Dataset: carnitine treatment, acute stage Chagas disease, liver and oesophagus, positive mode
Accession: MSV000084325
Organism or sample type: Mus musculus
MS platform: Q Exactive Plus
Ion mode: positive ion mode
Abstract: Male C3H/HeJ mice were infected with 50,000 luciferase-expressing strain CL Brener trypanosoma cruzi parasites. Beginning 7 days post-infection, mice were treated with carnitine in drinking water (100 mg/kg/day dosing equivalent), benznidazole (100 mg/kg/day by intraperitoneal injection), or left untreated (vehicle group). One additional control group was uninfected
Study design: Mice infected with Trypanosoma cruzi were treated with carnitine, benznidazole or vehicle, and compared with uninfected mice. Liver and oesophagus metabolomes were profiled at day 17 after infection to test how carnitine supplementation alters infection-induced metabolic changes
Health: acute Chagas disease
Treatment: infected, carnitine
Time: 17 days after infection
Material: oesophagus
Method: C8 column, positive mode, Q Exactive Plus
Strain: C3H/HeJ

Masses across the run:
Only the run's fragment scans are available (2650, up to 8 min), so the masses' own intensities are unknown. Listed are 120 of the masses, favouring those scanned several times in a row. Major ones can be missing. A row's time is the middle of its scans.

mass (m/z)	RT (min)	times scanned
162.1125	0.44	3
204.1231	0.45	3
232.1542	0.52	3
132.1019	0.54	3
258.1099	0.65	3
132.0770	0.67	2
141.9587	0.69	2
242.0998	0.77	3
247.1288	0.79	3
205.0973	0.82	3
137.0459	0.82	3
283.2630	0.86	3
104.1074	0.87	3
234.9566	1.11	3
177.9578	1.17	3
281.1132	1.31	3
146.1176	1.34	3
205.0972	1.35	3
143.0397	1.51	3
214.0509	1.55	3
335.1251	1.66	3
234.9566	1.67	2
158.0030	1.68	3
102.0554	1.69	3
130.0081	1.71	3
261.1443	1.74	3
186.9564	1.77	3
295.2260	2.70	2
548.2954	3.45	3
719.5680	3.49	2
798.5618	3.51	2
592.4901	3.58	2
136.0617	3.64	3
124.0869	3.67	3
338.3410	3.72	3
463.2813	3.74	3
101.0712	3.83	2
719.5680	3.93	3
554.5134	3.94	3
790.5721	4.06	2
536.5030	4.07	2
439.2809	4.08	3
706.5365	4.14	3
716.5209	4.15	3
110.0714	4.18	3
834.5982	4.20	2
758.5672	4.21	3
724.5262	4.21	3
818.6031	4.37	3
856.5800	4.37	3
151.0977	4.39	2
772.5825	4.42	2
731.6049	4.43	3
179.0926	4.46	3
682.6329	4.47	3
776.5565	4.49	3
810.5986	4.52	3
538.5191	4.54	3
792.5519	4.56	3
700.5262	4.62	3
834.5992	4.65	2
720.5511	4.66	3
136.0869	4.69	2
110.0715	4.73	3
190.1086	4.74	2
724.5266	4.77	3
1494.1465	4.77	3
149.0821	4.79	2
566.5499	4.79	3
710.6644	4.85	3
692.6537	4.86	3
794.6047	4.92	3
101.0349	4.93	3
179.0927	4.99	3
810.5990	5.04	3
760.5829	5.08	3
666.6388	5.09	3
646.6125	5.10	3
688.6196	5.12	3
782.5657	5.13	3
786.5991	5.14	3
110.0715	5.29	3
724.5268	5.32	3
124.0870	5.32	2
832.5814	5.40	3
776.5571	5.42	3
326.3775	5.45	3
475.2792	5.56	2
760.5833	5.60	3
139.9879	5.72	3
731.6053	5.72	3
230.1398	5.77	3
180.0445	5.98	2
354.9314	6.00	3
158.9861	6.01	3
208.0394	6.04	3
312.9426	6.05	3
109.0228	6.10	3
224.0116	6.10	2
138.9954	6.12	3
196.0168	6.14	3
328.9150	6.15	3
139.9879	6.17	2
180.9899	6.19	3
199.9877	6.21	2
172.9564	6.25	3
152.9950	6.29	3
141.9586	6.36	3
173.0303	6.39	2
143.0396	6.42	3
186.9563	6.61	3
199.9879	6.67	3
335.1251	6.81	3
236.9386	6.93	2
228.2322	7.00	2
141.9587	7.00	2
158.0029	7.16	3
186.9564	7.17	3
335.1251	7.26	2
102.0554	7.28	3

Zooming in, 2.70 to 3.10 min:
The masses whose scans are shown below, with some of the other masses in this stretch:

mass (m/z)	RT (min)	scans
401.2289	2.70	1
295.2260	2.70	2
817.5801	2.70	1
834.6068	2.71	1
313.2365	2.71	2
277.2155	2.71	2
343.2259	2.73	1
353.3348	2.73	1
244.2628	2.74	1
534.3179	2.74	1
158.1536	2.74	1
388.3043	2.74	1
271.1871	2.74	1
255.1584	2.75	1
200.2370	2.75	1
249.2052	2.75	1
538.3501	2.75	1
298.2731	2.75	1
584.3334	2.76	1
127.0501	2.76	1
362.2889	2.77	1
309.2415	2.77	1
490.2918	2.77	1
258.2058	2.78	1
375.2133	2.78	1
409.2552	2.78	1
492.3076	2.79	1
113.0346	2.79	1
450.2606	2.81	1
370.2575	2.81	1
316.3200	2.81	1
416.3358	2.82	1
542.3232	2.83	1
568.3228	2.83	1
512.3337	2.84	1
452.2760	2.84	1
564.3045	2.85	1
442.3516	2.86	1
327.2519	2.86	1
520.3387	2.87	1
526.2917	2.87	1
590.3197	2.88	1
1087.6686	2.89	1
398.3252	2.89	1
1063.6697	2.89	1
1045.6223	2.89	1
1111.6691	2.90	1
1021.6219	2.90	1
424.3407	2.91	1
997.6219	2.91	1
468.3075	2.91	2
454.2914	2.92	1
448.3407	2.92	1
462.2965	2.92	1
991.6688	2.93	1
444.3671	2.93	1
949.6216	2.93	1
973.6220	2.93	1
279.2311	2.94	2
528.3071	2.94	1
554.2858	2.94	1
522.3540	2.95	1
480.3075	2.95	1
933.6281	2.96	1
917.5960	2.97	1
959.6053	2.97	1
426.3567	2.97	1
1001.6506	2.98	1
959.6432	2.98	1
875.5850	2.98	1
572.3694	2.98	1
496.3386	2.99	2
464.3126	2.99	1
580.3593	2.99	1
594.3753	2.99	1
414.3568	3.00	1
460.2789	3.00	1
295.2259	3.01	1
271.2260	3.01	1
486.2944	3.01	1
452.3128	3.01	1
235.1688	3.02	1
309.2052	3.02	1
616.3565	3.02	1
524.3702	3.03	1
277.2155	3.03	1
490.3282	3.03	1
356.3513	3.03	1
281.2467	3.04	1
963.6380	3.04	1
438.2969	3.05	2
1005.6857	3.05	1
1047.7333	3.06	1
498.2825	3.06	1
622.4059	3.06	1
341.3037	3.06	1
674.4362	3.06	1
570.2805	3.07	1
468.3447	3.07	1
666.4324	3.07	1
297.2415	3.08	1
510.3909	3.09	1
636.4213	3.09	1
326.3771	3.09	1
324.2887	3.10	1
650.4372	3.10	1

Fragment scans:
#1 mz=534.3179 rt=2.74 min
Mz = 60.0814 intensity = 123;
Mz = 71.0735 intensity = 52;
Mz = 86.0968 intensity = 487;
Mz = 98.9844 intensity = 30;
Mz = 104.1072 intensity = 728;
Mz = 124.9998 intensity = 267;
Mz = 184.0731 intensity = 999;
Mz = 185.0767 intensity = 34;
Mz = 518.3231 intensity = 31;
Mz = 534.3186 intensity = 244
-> Probably PC 18:2, C26H48NO8P, as [M+H]+. (p = 0.71).
Peaks:
- 60.0814 C3H10N+
- 86.0968 C5H12N+
- 104.1072 C5H14NO+
- 124.9998 C2H6O4P+
- 184.0731 C5H15NO4P+
- 534.3186 C26H49NO8P+ precursor

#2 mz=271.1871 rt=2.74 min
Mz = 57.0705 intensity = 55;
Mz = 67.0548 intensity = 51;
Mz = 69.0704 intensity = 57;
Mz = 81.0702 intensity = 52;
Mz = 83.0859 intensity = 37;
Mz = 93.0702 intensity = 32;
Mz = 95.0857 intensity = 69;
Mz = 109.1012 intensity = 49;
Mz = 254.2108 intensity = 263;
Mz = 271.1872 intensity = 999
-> Ion C13H28NaO4+, likely [M+Na]+ of C13H28O4; structure open. Another ion of the same compound would help confirm this. (p = 0.93).
Peaks:
- 57.0705 C4H9+
- 67.0548 C5H7+
- 69.0704 C5H9+
- 81.0702 C6H9+
- 83.0859 C6H11+
- 93.0702 C7H9+
- 95.0857 C7H11+
- 109.1012 C8H13+
- 271.1872 C13H28NaO4+ precursor

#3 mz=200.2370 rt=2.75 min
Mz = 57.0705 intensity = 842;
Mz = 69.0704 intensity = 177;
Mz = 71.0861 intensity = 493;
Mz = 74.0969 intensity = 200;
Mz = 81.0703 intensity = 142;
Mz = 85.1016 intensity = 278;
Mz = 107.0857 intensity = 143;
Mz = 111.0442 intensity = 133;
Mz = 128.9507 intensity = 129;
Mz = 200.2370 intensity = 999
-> Composition C13H30N+; not identified further. (p = 0.99).
Peaks:
- 57.0705 C4H9+
- 69.0704 C5H9+
- 71.0861 C5H11+
- 74.0969 C4H12N+
- 85.1016 C6H13+
- 200.2370 C13H30N+ precursor

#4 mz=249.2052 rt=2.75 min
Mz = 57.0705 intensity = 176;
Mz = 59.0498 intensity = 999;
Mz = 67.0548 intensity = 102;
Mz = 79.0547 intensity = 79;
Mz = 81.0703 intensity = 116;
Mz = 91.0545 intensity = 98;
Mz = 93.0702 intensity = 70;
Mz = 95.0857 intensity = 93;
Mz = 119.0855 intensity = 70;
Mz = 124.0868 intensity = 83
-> Comes out with scan 2, and together they fit one molecule, C13H28O4, as [M+Na]+ there and [M+H]+ here. So this ion is probably C13H29O4+.
Candidates for C13H28O4 [M+H]+, with the chance of each:
- 6% 2-[2-(2-butoxypropoxy)propoxy]propan-1-ol, CCCCOC(C)COC(C)COC(C)CO
- 6% 3-[3-(3-butoxypropoxy)propoxy]propan-1-ol, CCCCOCCCOCCCOCCCO
- 88% something else
Peaks:
- 57.0705 C4H9+
- 59.0498 C3H7O+
- 67.0548 C5H7+
- 79.0547 C6H7+
- 81.0703 C6H9+
- 91.0545 C7H7+
- 93.0702 C7H9+
- 95.0857 C7H11+
- 119.0855 C9H11+

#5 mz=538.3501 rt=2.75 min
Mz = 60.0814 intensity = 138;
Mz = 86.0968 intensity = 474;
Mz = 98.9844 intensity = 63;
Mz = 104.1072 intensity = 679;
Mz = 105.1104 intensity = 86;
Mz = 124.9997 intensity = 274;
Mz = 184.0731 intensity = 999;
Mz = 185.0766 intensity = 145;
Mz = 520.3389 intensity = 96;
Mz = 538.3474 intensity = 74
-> Probably LPC 18:1;O, C26H52NO8P, as [M+H]+. (p = 0.88).
Peaks:
- 60.0814 C3H10N+
- 86.0968 C5H12N+
- 98.9844 H4O4P+
- 104.1072 C5H14NO+
- 124.9997 C2H6O4P+
- 184.0731 C5H15NO4P+
- 520.3389 C26H51NO7P+
- 538.3474 C26H53NO8P+ precursor

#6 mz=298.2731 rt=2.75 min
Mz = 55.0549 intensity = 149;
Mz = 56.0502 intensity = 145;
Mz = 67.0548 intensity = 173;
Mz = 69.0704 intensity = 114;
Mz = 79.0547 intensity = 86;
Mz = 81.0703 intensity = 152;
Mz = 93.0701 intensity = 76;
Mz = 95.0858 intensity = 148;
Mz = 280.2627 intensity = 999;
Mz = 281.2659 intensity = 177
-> A weak lead: SPB 18:2;O2, C18H35NO2, [M+H]+. (p = 0.57).
Peaks:
- 55.0549 C4H7+
- 56.0502 C3H6N+
- 67.0548 C5H7+
- 69.0704 C5H9+
- 79.0547 C6H7+
- 81.0703 C6H9+
- 93.0701 C7H9+
- 95.0858 C7H11+
- 280.2627 C18H34NO+

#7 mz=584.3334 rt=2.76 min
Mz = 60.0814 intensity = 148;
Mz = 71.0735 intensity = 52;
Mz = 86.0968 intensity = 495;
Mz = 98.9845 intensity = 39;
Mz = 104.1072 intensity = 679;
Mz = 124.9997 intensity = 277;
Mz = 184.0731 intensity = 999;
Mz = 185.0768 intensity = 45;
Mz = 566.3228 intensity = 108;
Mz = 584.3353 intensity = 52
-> A weak lead: LPC 22:6;O, C30H50NO8P, [M+H]+. (p = 0.59).
Peaks:
- 60.0814 C3H10N+
- 86.0968 C5H12N+
- 104.1072 C5H14NO+
- 124.9997 C2H6O4P+
- 184.0731 C5H15NO4P+
- 566.3228 C30H49NO7P+
- 584.3353 C30H51NO8P+ precursor

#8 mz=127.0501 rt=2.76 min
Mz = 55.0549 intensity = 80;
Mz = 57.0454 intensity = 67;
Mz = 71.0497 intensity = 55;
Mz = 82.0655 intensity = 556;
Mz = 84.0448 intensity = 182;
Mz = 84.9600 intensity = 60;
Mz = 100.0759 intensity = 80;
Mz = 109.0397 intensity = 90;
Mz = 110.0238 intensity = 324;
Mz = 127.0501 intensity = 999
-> Ion C5H7N2O2+, likely [M+H]+ of C5H6N2O2; structure open. (p = 0.96).
Candidates for C5H6N2O2 [M+H]+, with the chance of each:
- 21% Thymine, Cc1cnc(O)nc1O
- 6% 6-methyl-1H-pyrimidine-2,4-dione, Cc1cc(=O)[nH]c(=O)[nH]1
- 73% something else
Peaks:
- 55.0549 C4H7+
- 57.0454 C2H5N2+
- 71.0497 C4H7O+
- 84.0448 C4H6NO+
- 109.0397 C5H5N2O+
- 110.0238 C5H4NO2+
- 127.0501 C5H7N2O2+ precursor

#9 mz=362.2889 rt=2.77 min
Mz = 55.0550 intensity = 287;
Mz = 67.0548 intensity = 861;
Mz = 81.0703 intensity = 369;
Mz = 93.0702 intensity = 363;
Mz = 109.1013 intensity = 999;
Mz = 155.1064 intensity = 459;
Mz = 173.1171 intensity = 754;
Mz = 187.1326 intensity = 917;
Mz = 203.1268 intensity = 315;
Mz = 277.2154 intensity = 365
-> Ion C19H40NO5+, likely [M+NH4]+ of C19H36O5; structure open. (p = 0.98).
Peaks:
- 55.0550 C4H7+
- 67.0548 C5H7+
- 81.0703 C6H9+
- 93.0702 C7H9+
- 109.1013 C8H13+
- 155.1064 C9H15O2+
- 173.1171 C9H17O3+
- 187.1326 C10H19O3+
- 277.2154 C18H29O2+

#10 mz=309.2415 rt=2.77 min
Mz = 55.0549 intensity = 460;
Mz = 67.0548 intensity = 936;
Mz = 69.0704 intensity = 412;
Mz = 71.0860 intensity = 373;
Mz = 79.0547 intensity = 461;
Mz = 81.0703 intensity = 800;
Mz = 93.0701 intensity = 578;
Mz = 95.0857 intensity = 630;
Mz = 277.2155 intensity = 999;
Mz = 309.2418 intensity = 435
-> Comes out with scan 9, and the two masses fit one molecule, C19H36O5, as [M+NH4]+ there and [M+H-2H2O]+ here. Going by this scan only: A weak lead: FA 18:3;O methyl ester, C19H32O3, [M+H]+. (p = 0.62).
Peaks:
- 55.0549 C4H7+
- 67.0548 C5H7+
- 69.0704 C5H9+
- 71.0860 C5H11+
- 79.0547 C6H7+
- 81.0703 C6H9+
- 93.0701 C7H9+
- 95.0857 C7H11+
- 277.2155 C18H29O2+
- 309.2418 C19H33O3+ precursor

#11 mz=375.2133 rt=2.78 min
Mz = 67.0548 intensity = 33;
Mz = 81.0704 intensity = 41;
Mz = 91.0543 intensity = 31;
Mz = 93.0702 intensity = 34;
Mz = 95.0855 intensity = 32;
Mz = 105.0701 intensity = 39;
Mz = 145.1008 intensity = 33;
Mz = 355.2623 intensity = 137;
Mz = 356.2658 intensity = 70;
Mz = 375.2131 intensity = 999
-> Tentative composition C20H32NaO5+. (p = 0.71).
Peaks:
- 67.0548 C5H7+
- 81.0704 C6H9+
- 91.0543 C7H7+
- 93.0702 C7H9+
- 95.0855 C7H11+
- 105.0701 C8H9+
- 145.1008 C11H13+
- 375.2131 C20H32NaO5+ precursor

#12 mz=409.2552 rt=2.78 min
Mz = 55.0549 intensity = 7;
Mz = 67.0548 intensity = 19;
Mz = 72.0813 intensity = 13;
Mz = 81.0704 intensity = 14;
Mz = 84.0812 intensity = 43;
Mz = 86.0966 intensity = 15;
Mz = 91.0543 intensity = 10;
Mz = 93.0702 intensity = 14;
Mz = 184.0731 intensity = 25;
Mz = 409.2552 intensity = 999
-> By mass alone: 93.0702 C7H9+, 91.0543 C7H7+, 86.0966 C5H12N+, 84.0812 C5H10N+, 81.0704 C6H9+, 72.0813 C4H10N+, 67.0548 C5H7+, 55.0549 C4H7+. Often a marker: 91.0543 (benzyl or tropylium), 84.0812 (lysine or pipecolate immonium); isomers are possible. No confident formula. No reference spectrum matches.

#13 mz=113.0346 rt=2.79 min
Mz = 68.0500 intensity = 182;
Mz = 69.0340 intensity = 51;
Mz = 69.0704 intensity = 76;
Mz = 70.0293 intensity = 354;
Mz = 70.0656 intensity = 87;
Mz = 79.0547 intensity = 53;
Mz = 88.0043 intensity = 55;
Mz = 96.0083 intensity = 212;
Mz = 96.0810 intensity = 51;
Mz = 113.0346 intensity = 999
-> Tentatively Uracil, O=c1cc[nH]c(=O)[nH]1 or a related isomer (C4H4N2O2, [M+H]+).

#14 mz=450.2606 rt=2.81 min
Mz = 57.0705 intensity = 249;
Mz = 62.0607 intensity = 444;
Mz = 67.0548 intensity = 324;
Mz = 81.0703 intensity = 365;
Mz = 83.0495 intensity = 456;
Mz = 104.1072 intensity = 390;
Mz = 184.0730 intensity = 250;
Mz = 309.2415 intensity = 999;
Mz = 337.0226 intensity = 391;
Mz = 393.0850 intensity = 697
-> Tentative composition C21H41NO7P+. (p = 0.88).
Peaks:
- 57.0705 C4H9+
- 62.0607 C2H8NO+
- 67.0548 C5H7+
- 81.0703 C6H9+
- 83.0495 C5H7O+
- 104.1072 C5H14NO+
- 184.0730 C5H15NO4P+
- 309.2415 C19H33O3+

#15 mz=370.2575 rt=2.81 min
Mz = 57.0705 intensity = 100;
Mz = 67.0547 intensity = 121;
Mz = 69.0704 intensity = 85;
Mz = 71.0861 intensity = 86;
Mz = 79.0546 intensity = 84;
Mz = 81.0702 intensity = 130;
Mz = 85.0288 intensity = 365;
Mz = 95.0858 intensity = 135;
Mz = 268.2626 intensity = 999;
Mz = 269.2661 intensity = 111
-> Tentative composition C20H36NO5+. Another ion of the same compound would help confirm this. (p = 0.84).
Peaks:
- 57.0705 C4H9+
- 67.0547 C5H7+
- 69.0704 C5H9+
- 71.0861 C5H11+
- 79.0546 C6H7+
- 81.0702 C6H9+
- 85.0288 C4H5O2+
- 95.0858 C7H11+
- 268.2626 C17H34NO+

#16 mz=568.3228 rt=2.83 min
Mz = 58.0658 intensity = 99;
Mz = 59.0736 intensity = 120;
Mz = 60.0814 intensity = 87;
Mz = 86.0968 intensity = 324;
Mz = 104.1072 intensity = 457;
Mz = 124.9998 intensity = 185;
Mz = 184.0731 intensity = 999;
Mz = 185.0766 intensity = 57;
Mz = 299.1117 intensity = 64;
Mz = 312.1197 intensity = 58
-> A weak lead: PC 18:1;O2, C26H50NO10P, [M+H]+. (p = 0.66).
Peaks:
- 58.0658 C3H8N+
- 60.0814 C3H10N+
- 86.0968 C5H12N+
- 104.1072 C5H14NO+
- 124.9998 C2H6O4P+
- 184.0731 C5H15NO4P+
- 299.1117 C14H19O7+
- 312.1197 C11H23NO7P+

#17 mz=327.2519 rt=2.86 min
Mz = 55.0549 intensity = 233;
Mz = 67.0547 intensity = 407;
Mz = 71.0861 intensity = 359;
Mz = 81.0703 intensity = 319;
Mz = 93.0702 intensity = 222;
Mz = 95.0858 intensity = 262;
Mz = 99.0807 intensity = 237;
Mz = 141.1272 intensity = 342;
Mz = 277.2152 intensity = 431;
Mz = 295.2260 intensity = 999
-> Ion C19H35O4+, likely [M+H]+ of C19H34O4; structure open. (p = 0.99). Likely class: Fatty Acyls.
Candidates for C19H34O4 [M+H]+, with the chance of each:
- 12% CCCCCC(=O)CCCC(=O)CCCCCCCC(=O)OC (in silico)
- 88% something else
Peaks:
- 55.0549 C4H7+
- 67.0547 C5H7+
- 71.0861 C5H11+
- 81.0703 C6H9+
- 93.0702 C7H9+
- 95.0858 C7H11+
- 99.0807 C6H11O+
- 141.1272 C9H17O+
- 277.2152 C18H29O2+
- 295.2260 C18H31O3+

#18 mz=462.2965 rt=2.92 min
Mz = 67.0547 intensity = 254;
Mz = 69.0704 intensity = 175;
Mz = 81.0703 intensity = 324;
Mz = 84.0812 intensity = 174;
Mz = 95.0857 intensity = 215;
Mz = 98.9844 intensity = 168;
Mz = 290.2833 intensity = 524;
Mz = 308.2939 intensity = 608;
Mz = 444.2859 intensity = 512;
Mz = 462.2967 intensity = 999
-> Composition C23H45NO6P+; not identified further. (p = 0.96).
Peaks:
- 67.0547 C5H7+
- 69.0704 C5H9+
- 81.0703 C6H9+
- 84.0812 C5H10N+
- 95.0857 C7H11+
- 98.9844 H4O4P+
- 290.2833 C20H36N+
- 308.2939 C20H38NO+
- 444.2859 C23H43NO5P+
- 462.2967 C23H45NO6P+ precursor

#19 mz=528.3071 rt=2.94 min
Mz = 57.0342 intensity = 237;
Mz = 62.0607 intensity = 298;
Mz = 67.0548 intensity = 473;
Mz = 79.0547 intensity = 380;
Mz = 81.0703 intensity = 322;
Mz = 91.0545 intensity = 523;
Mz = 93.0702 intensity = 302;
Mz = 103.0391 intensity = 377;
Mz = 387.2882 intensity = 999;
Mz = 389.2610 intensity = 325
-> [M+H]+ of LPE 22:5, C27H46NO7P (rule-based lipid annotation). The chain is known only by its carbons and double bonds.
Peaks:
- 57.0342 C3H5O+
- 62.0607 C2H8NO+
- 67.0548 C5H7+
- 79.0547 C6H7+
- 81.0703 C6H9+
- 91.0545 C7H7+
- 93.0702 C7H9+
- 103.0391 C4H7O3+
- 387.2882 C25H39O3+

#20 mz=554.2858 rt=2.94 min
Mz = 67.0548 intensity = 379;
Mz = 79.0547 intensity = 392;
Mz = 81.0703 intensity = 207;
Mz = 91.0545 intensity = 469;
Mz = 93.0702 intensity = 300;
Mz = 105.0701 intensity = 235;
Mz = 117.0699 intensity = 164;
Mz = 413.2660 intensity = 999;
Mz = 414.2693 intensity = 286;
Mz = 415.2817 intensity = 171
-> By mass alone: 117.0699 C9H9+, 105.0701 C8H9+, 93.0702 C7H9+, 91.0545 C7H7+, 81.0703 C6H9+, 79.0547 C6H7+, 67.0548 C5H7+. Often a marker: 91.0545 (benzyl or tropylium); isomers are possible. No confident formula. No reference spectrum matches.

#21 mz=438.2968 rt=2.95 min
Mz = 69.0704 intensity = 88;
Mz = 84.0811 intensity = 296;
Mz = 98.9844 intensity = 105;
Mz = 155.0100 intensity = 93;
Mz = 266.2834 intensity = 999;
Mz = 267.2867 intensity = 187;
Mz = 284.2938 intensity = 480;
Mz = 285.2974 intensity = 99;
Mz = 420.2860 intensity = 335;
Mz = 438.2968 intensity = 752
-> Tentative: LPE O-16:1 (C21H44NO6P, [M+H]+).
Peaks:
- 84.0811 C5H10N+
- 98.9844 H4O4P+
- 155.0100 C3H8O5P+
- 266.2834 C18H36N+
- 284.2938 C18H38NO+
- 420.2860 C21H43NO5P+
- 438.2968 C21H45NO6P+ precursor

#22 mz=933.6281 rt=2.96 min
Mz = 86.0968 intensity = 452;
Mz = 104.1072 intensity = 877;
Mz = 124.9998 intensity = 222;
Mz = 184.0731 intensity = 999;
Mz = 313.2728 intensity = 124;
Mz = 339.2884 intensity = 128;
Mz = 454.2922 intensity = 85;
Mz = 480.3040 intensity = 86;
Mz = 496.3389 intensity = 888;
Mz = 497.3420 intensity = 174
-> By mass alone: 104.1072 C5H14NO+, 86.0968 C5H12N+. Often a marker: 104.1072 (choline); isomers are possible. No confident formula. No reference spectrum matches.

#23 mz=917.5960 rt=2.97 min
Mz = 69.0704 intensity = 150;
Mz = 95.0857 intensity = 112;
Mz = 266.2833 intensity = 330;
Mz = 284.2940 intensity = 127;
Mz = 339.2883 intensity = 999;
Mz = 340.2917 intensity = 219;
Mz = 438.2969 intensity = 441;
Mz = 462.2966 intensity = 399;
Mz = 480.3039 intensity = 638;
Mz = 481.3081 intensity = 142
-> By mass alone: 95.0857 C7H11+, 69.0704 C5H9+. No confident formula. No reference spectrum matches.

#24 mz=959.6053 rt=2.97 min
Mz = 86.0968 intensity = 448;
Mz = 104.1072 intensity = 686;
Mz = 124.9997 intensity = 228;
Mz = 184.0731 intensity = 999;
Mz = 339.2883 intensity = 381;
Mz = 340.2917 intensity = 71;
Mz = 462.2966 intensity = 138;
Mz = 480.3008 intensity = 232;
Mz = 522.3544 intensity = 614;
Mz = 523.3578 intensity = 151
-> Composition C46H93N2O14P2+; not identified further. This scan alone may not settle the call. (p = 0.95).
Peaks:
- 86.0968 C5H12N+
- 104.1072 C5H14NO+
- 124.9997 C2H6O4P+
- 184.0731 C5H15NO4P+
- 339.2883 C21H39O3+
- 462.2966 C23H45NO6P+

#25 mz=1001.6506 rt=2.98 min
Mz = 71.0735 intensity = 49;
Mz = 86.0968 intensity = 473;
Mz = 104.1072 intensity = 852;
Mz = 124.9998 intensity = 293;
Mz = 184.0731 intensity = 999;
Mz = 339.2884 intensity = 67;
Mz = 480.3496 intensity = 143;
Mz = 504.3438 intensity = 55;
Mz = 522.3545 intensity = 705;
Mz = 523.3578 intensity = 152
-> By mass alone: 104.1072 C5H14NO+, 86.0968 C5H12N+. Often a marker: 104.1072 (choline); isomers are possible. No confident formula. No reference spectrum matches.

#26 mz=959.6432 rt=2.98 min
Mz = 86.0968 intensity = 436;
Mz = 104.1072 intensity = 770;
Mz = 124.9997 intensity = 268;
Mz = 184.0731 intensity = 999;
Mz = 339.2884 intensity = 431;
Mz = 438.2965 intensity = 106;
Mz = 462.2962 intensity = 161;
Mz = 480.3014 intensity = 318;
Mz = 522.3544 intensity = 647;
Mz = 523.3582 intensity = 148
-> By mass alone: 104.1072 C5H14NO+, 86.0968 C5H12N+. Often a marker: 104.1072 (choline); isomers are possible. No confident formula. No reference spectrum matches.

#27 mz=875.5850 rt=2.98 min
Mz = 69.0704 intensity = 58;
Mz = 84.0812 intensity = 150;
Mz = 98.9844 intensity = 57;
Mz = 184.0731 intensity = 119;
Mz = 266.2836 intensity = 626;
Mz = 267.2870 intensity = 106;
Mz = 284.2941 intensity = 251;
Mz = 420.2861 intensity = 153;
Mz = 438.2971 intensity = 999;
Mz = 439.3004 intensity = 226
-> Comes out with scan 21, and together they fit one molecule, C21H44NO6P, as [M+H]+ there and [2M+H]+ here. The ion is then C42H89N2O12P2+.
Peaks:
- 69.0704 C5H9+
- 84.0812 C5H10N+
- 98.9844 H4O4P+
- 184.0731 C5H15NO4P+
- 266.2836 C18H36N+
- 284.2941 C18H38NO+
- 420.2861 C21H43NO5P+
- 438.2971 C21H45NO6P+

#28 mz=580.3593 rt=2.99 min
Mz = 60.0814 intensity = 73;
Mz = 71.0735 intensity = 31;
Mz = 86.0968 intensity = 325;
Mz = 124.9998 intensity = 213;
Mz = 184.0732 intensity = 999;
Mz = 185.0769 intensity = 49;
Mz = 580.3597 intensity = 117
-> Ion C28H55NO9P+, likely [M+H]+ of C28H54NO9P; structure open. (p = 0.79). Likely class: Glycerophospholipids.
Peaks:
- 60.0814 C3H10N+
- 86.0968 C5H12N+
- 124.9998 C2H6O4P+
- 184.0732 C5H15NO4P+
- 580.3597 C28H55NO9P+ precursor

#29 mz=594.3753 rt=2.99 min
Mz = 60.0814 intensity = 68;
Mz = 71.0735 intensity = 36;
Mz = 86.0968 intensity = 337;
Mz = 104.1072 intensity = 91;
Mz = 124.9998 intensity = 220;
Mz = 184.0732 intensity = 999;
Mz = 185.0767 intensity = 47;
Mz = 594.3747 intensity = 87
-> Probably PC 21:1;O, C29H57NO9P, as [M]+. (p = 0.85).
Peaks:
- 60.0814 C3H10N+
- 86.0968 C5H12N+
- 104.1072 C5H14NO+
- 124.9998 C2H6O4P+
- 184.0732 C5H15NO4P+
- 594.3747 C29H57NO9P+ precursor

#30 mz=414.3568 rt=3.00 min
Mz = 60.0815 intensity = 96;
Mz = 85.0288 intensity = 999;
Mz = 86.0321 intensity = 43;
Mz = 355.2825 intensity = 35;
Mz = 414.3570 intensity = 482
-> Level 3: CAR 17:0 | C24H47NO4 | [M+H]+.
Peaks:
- 60.0815 C3H10N+
- 85.0288 C4H5O2+
- 414.3570 C24H48NO4+ precursor

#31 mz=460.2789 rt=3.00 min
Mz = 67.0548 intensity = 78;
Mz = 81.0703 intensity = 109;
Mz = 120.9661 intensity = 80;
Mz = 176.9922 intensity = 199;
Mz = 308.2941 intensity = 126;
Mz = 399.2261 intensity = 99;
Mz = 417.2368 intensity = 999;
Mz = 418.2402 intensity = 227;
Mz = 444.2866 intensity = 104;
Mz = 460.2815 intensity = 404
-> Comes out with scan 21, and the two masses fit one molecule, C21H44NO6P, as [M+H]+ there and [M+Na]+ here. A weak lead: LPE O-16:1, C21H44NO6P, [M+Na]+. (p = 0.51).
Peaks:
- 67.0548 C5H7+
- 81.0703 C6H9+
- 176.9922 C3H7NaO5P+
- 399.2261 C19H37NaO5P+
- 417.2368 C19H39NaO6P+
- 460.2815 C21H44NNaO6P+ precursor

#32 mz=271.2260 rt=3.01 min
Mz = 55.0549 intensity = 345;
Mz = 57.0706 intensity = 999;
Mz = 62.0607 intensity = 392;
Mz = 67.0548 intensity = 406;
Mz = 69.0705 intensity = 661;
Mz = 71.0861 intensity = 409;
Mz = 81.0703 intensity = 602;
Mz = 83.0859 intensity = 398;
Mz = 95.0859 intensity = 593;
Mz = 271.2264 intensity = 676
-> Composition C16H31O3+; not identified further. (p = 0.99).
Peaks:
- 55.0549 C4H7+
- 57.0706 C4H9+
- 67.0548 C5H7+
- 69.0705 C5H9+
- 71.0861 C5H11+
- 81.0703 C6H9+
- 83.0859 C6H11+
- 95.0859 C7H11+
- 271.2264 C16H31O3+ precursor

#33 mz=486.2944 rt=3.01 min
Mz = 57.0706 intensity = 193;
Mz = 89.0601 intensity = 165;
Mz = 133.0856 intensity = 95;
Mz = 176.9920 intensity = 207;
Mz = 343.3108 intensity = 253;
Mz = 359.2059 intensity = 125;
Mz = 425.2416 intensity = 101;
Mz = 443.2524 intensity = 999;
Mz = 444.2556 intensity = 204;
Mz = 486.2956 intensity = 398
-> Probably LPE O-18:2, C23H46NO6P, as [M+Na]+. (p = 0.74).
Peaks:
- 57.0706 C4H9+
- 176.9920 C3H7NaO5P+
- 425.2416 C21H39NaO5P+
- 443.2524 C21H41NaO6P+
- 486.2956 C23H46NNaO6P+ precursor

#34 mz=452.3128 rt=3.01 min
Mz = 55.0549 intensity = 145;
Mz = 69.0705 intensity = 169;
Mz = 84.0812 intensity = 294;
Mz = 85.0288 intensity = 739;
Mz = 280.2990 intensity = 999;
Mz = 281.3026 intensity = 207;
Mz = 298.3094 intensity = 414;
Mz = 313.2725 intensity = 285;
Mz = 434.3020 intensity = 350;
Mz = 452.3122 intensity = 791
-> Elutes with scan 30, and the two masses fit one molecule, C24H47NO4, as [M+H]+ there and [M+K]+ here. Probably CAR 17:0, C24H47NO4, as [M+K]+. Another ion of the same compound would help confirm this. (p = 0.84).
Peaks:
- 55.0549 C4H7+
- 69.0705 C5H9+
- 84.0812 C5H10N+
- 85.0288 C4H5O2+
- 280.2990 C19H38N+
- 298.3094 C19H40NO+
- 313.2725 C19H37O3+
- 434.3020 C24H45KNO3+
- 452.3122 C24H47KNO4+ precursor

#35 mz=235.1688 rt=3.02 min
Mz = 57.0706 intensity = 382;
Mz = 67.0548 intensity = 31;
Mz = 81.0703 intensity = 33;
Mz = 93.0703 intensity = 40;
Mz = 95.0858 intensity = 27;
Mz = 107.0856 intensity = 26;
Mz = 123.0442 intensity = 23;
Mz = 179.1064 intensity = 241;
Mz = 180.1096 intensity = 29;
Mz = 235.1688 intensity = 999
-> [M+H]+ of C15H22O2; best candidate, uncertain: 3,5-Ditert-butyl-4-hydroxybenzaldehyde, CC(C)(C)c1cc(C=O)cc(C(C)(C)C)c1O. (p = 0.52).
Candidates for C15H22O2 [M+H]+, with the chance of each:
- 52% 3,5-Ditert-butyl-4-hydroxybenzaldehyde, CC(C)(C)c1cc(C=O)cc(C(C)(C)C)c1O
- 12% 3,5-Di-tert-butylsalicylaldehyde, CC(C)(C)c1cc(C=O)c(O)c(C(C)(C)C)c1
- 36% something else
Peaks:
- 57.0706 C4H9+
- 67.0548 C5H7+
- 81.0703 C6H9+
- 93.0703 C7H9+
- 95.0858 C7H11+
- 107.0856 C8H11+
- 123.0442 C7H7O2+
- 179.1064 C11H15O2+
- 235.1688 C15H23O2+ precursor

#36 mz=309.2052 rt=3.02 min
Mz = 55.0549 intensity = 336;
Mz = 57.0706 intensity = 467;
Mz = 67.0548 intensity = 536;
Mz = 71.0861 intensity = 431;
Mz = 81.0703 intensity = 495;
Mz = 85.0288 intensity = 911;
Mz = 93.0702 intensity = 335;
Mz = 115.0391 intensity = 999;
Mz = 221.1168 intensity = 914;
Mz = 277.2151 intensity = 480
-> Composition C18H29O4+; not identified further. (p = 0.97).
Peaks:
- 55.0549 C4H7+
- 57.0706 C4H9+
- 67.0548 C5H7+
- 71.0861 C5H11+
- 81.0703 C6H9+
- 85.0288 C4H5O2+
- 93.0702 C7H9+
- 115.0391 C5H7O3+
- 221.1168 C13H17O3+

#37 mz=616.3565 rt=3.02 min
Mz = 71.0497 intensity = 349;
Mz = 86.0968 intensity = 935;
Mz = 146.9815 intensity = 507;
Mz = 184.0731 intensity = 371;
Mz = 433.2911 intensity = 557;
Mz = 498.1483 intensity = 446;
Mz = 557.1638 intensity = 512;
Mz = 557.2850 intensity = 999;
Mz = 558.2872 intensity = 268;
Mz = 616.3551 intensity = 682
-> Neutral losses: C3H9N to 557.2850. By mass alone: 86.0968 C5H12N+, 71.0497 C4H7O+. Ranked ion formulas (unconfirmed): C29H56NNaO9P+ 0.28. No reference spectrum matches. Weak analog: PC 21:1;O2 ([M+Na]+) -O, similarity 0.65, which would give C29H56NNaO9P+.

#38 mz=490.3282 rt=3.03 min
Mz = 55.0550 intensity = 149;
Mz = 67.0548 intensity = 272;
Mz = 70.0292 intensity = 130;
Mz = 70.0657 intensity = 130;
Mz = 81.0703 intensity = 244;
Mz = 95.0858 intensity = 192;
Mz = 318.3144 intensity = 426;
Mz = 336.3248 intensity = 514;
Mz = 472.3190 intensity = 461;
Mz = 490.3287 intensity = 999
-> Ion C25H49NO6P+, likely [M+H]+ of C25H48NO6P; structure open. (p = 0.90).
Candidates for C25H48NO6P [M+H]+, with the chance of each:
- 6% CCCCCC=CCC=CCC=CCCCCCCCNCCOP(=O)(O)OCC(O)CO (in silico)
- 94% something else
Peaks:
- 55.0550 C4H7+
- 67.0548 C5H7+
- 70.0292 C3H4NO+
- 70.0657 C4H8N+
- 81.0703 C6H9+
- 95.0858 C7H11+
- 318.3144 C22H40N+
- 336.3248 C22H42NO+
- 472.3190 C25H47NO5P+
- 490.3287 C25H49NO6P+ precursor

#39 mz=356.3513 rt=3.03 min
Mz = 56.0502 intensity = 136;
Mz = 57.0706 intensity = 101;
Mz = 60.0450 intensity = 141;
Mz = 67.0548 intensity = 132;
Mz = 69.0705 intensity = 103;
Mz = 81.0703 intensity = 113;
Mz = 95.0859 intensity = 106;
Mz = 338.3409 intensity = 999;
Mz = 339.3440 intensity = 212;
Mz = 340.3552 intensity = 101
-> Composition C22H46NO2+; not identified further. (p = 1.00).
Peaks:
- 56.0502 C3H6N+
- 57.0706 C4H9+
- 60.0450 C2H6NO+
- 67.0548 C5H7+
- 69.0705 C5H9+
- 81.0703 C6H9+
- 95.0859 C7H11+
- 338.3409 C22H44NO+

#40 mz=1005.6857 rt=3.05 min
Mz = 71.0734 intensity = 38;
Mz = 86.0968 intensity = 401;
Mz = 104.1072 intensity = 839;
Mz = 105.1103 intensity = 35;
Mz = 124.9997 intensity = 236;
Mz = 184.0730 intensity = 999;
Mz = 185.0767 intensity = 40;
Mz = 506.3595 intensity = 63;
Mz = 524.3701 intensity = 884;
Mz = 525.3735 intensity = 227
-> By mass alone: 104.1072 C5H14NO+, 86.0968 C5H12N+. Often a marker: 104.1072 (choline); isomers are possible. No confident formula. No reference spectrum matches.

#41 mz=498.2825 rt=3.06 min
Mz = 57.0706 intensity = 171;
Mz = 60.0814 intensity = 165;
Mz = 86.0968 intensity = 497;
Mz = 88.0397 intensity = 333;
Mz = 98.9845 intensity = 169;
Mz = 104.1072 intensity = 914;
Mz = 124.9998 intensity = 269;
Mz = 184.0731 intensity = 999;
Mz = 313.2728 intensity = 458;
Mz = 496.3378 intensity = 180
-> A weak lead: LPS 16:0, C22H44NO9P, [M+H]+. This scan alone may not settle the call. (p = 0.52).
Peaks:
- 57.0706 C4H9+
- 60.0814 C3H10N+
- 86.0968 C5H12N+
- 88.0397 C3H6NO2+
- 98.9845 H4O4P+
- 104.1072 C5H14NO+
- 124.9998 C2H6O4P+
- 184.0731 C5H15NO4P+
- 313.2728 C19H37O3+

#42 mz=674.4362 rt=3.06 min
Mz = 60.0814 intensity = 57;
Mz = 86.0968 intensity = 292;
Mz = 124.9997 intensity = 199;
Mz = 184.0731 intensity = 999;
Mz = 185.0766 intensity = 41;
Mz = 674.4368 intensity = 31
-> Tentative composition C35H65NO9P+. (p = 0.90).
Peaks:
- 60.0814 C3H10N+
- 86.0968 C5H12N+
- 124.9997 C2H6O4P+
- 184.0731 C5H15NO4P+
- 674.4368 C35H65NO9P+ precursor

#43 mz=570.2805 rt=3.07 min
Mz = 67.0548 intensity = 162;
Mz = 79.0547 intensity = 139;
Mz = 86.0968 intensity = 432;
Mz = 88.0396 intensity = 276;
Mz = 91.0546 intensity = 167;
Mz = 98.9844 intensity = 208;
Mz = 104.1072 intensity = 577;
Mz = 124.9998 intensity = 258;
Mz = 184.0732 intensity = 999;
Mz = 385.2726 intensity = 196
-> A weak lead: LPS 22:6, C28H44NO9P, [M+H]+. This scan alone may not settle the call. (p = 0.56).
Peaks:
- 67.0548 C5H7+
- 79.0547 C6H7+
- 86.0968 C5H12N+
- 88.0396 C3H6NO2+
- 91.0546 C7H7+
- 98.9844 H4O4P+
- 104.1072 C5H14NO+
- 124.9998 C2H6O4P+
- 184.0732 C5H15NO4P+

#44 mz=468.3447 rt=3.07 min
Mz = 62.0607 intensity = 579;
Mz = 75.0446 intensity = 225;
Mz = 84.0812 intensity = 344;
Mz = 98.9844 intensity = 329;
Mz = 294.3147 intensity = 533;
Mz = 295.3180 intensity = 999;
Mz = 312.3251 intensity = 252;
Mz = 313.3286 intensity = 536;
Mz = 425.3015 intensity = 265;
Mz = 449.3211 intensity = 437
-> Composition C23H51NO6P+; not identified further. (p = 0.93). Likely class: Glycerophospholipids.
Peaks:
- 62.0607 C2H8NO+
- 75.0446 C3H7O2+
- 84.0812 C5H10N+
- 98.9844 H4O4P+
- 294.3147 C20H40N+
- 312.3251 C20H42NO+
- 425.3015 C21H46O6P+

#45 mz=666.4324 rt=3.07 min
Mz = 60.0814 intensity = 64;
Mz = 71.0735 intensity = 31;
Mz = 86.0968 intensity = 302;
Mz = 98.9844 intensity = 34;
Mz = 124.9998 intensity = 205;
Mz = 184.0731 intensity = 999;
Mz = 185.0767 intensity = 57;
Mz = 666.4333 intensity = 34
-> A weak lead: PC 25:1;O2, C33H64NO10P, [M+H]+. (p = 0.70).
Peaks:
- 60.0814 C3H10N+
- 86.0968 C5H12N+
- 124.9998 C2H6O4P+
- 184.0731 C5H15NO4P+
- 666.4333 C33H65NO10P+ precursor

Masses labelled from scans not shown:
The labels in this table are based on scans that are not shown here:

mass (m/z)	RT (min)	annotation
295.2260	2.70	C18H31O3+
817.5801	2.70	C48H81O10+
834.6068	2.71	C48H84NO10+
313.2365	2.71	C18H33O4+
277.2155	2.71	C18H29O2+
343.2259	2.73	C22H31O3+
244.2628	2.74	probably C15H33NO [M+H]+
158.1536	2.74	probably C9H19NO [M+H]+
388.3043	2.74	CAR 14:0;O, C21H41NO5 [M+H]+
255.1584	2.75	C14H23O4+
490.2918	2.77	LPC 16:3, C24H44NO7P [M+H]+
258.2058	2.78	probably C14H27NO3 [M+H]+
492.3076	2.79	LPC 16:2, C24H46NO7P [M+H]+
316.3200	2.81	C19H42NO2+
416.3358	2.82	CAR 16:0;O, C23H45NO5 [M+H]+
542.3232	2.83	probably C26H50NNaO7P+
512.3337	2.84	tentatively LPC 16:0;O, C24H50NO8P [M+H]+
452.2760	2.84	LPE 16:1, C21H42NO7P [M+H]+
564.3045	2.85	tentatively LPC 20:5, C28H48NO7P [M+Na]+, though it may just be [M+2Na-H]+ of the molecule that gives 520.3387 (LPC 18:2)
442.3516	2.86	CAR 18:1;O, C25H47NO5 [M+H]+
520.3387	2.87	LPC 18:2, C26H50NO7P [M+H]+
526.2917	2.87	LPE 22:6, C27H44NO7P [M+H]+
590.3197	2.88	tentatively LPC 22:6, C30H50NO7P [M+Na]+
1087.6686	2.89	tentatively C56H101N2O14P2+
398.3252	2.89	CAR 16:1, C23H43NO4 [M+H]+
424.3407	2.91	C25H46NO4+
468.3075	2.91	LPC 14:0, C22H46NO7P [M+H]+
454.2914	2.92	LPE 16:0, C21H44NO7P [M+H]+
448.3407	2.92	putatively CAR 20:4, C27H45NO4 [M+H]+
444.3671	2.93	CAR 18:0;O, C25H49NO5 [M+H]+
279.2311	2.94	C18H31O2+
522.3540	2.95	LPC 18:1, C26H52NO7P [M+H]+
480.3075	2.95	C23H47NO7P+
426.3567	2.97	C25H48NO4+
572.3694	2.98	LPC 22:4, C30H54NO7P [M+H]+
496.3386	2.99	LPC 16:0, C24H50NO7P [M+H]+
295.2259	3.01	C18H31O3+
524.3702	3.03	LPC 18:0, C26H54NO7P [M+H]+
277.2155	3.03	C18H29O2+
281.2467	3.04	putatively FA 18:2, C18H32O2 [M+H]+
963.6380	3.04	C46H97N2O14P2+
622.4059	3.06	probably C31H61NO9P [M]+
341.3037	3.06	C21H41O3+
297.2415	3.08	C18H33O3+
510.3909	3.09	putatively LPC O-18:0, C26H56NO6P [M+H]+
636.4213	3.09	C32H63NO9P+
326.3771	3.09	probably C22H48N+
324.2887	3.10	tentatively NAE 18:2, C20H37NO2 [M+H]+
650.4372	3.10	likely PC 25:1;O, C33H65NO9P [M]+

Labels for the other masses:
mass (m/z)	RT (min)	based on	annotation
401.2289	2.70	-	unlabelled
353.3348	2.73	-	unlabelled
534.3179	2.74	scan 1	likely PC 18:2, C26H48NO8P [M+H]+
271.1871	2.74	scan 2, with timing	probably [M+Na]+ of the molecule that gives 249.2052 (C13H28O4)
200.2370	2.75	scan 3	C13H30N+
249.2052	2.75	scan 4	probably C13H28O4 [M+H]+
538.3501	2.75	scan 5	likely LPC 18:1;O, C26H52NO8P [M+H]+
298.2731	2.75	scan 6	tentatively SPB 18:2;O2, C18H35NO2 [M+H]+
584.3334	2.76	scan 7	tentatively LPC 22:6;O, C30H50NO8P [M+H]+
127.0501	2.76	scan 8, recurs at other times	probably C5H6N2O2 [M+H]+ (perhaps background, or a peak's tail)
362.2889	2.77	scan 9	probably C19H36O5 [M+NH4]+
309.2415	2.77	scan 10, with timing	tentatively FA 18:3;O methyl ester, C19H32O3 [M+H]+, though it may just be [M+H-2H2O]+ of the molecule that gives 362.2889 (C19H36O5)
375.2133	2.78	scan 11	tentatively C20H32NaO5+
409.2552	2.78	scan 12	unlabelled
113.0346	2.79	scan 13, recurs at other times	tentatively Uracil or an isomer, C4H4N2O2 [M+H]+ (perhaps background, or a peak's tail)
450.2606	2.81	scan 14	tentatively C21H41NO7P+
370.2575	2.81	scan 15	tentatively C20H36NO5+
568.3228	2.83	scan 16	tentatively PC 18:1;O2, C26H50NO10P [M+H]+
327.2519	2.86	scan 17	probably C19H34O4 [M+H]+
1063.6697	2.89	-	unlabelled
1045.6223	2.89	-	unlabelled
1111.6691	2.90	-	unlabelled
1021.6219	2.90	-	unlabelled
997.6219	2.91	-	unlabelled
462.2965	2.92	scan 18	C23H45NO6P+
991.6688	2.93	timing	probably [2M+H]+ of the molecule that gives 496.3386 (LPC 16:0)
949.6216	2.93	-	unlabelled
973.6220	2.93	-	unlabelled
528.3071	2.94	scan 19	LPE 22:5, C27H46NO7P [M+H]+
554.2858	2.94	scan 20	unlabelled
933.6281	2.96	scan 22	unlabelled
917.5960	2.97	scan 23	unlabelled
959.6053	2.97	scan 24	probably C46H93N2O14P2+
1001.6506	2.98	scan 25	unlabelled
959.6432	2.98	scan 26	unlabelled
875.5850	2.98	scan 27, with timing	probably [2M+H]+ of the molecule that gives 438.2969 (tentatively LPE O-16:1 or an isomer)
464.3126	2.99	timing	probably [M+H]+ of the molecule that gives 486.2944 (likely LPE O-18:2)
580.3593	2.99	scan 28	probably C28H54NO9P [M+H]+
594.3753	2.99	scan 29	likely PC 21:1;O, C29H57NO9P [M]+
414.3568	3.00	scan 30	CAR 17:0, C24H47NO4 [M+H]+
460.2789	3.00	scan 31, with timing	probably [M+Na]+ of the molecule that gives 438.2969 (tentatively LPE O-16:1 or an isomer)
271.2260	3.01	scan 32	C16H31O3+
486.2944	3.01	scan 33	likely LPE O-18:2, C23H46NO6P [M+Na]+
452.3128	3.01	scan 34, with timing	probably [M+K]+ of the molecule that gives 414.3568 (CAR 17:0)
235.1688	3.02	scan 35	tentatively 3,5-Ditert-butyl-4-hydroxybenzaldehyde, C15H22O2 [M+H]+, usually a lab contaminant
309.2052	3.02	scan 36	C18H29O4+
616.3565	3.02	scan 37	unlabelled
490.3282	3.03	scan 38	probably C25H48NO6P [M+H]+
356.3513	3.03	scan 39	C22H46NO2+
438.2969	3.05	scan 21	tentatively LPE O-16:1 or an isomer, C21H44NO6P [M+H]+
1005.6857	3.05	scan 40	unlabelled
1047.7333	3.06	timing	probably [2M+H]+ of the molecule that gives 524.3702 (LPC 18:0)
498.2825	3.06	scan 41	tentatively LPS 16:0, C22H44NO9P [M+H]+
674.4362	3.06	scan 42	tentatively C35H65NO9P+
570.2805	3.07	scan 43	tentatively LPS 22:6, C28H44NO9P [M+H]+
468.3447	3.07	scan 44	C23H51NO6P+
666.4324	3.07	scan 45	tentatively PC 25:1;O2, C33H64NO10P [M+H]+

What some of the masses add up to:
- At 2.75 min, 2 masses probably come from one molecule, C13H28O4: 249.2052 [M+H]+ and 271.1871 [M+Na]+.
- At 2.99 min, 2 masses probably come from one molecule, LPC 16:0 (C24H50NO7P): 496.3386 [M+H]+ and 991.6688 [2M+H]+.
- At 3.00 min, 2 masses probably come from one molecule, CAR 17:0 (C24H47NO4): 414.3568 [M+H]+ and 452.3128 [M+K]+.
- At 3.01 min, 2 masses probably come from one molecule, likely LPE O-18:2 (C23H46NO6P): 486.2944 [M+Na]+ and 464.3126 [M+H]+.
- At 3.03 min, 2 masses probably come from one molecule, LPC 18:0 (C26H54NO7P): 524.3702 [M+H]+ and 1047.7333 [2M+H]+.
- At 3.05 min, 3 masses probably come from one molecule, tentatively LPE O-16:1 or an isomer (C21H44NO6P): 438.2969 [M+H]+, 460.2789 [M+Na]+ and 875.5850 [2M+H]+.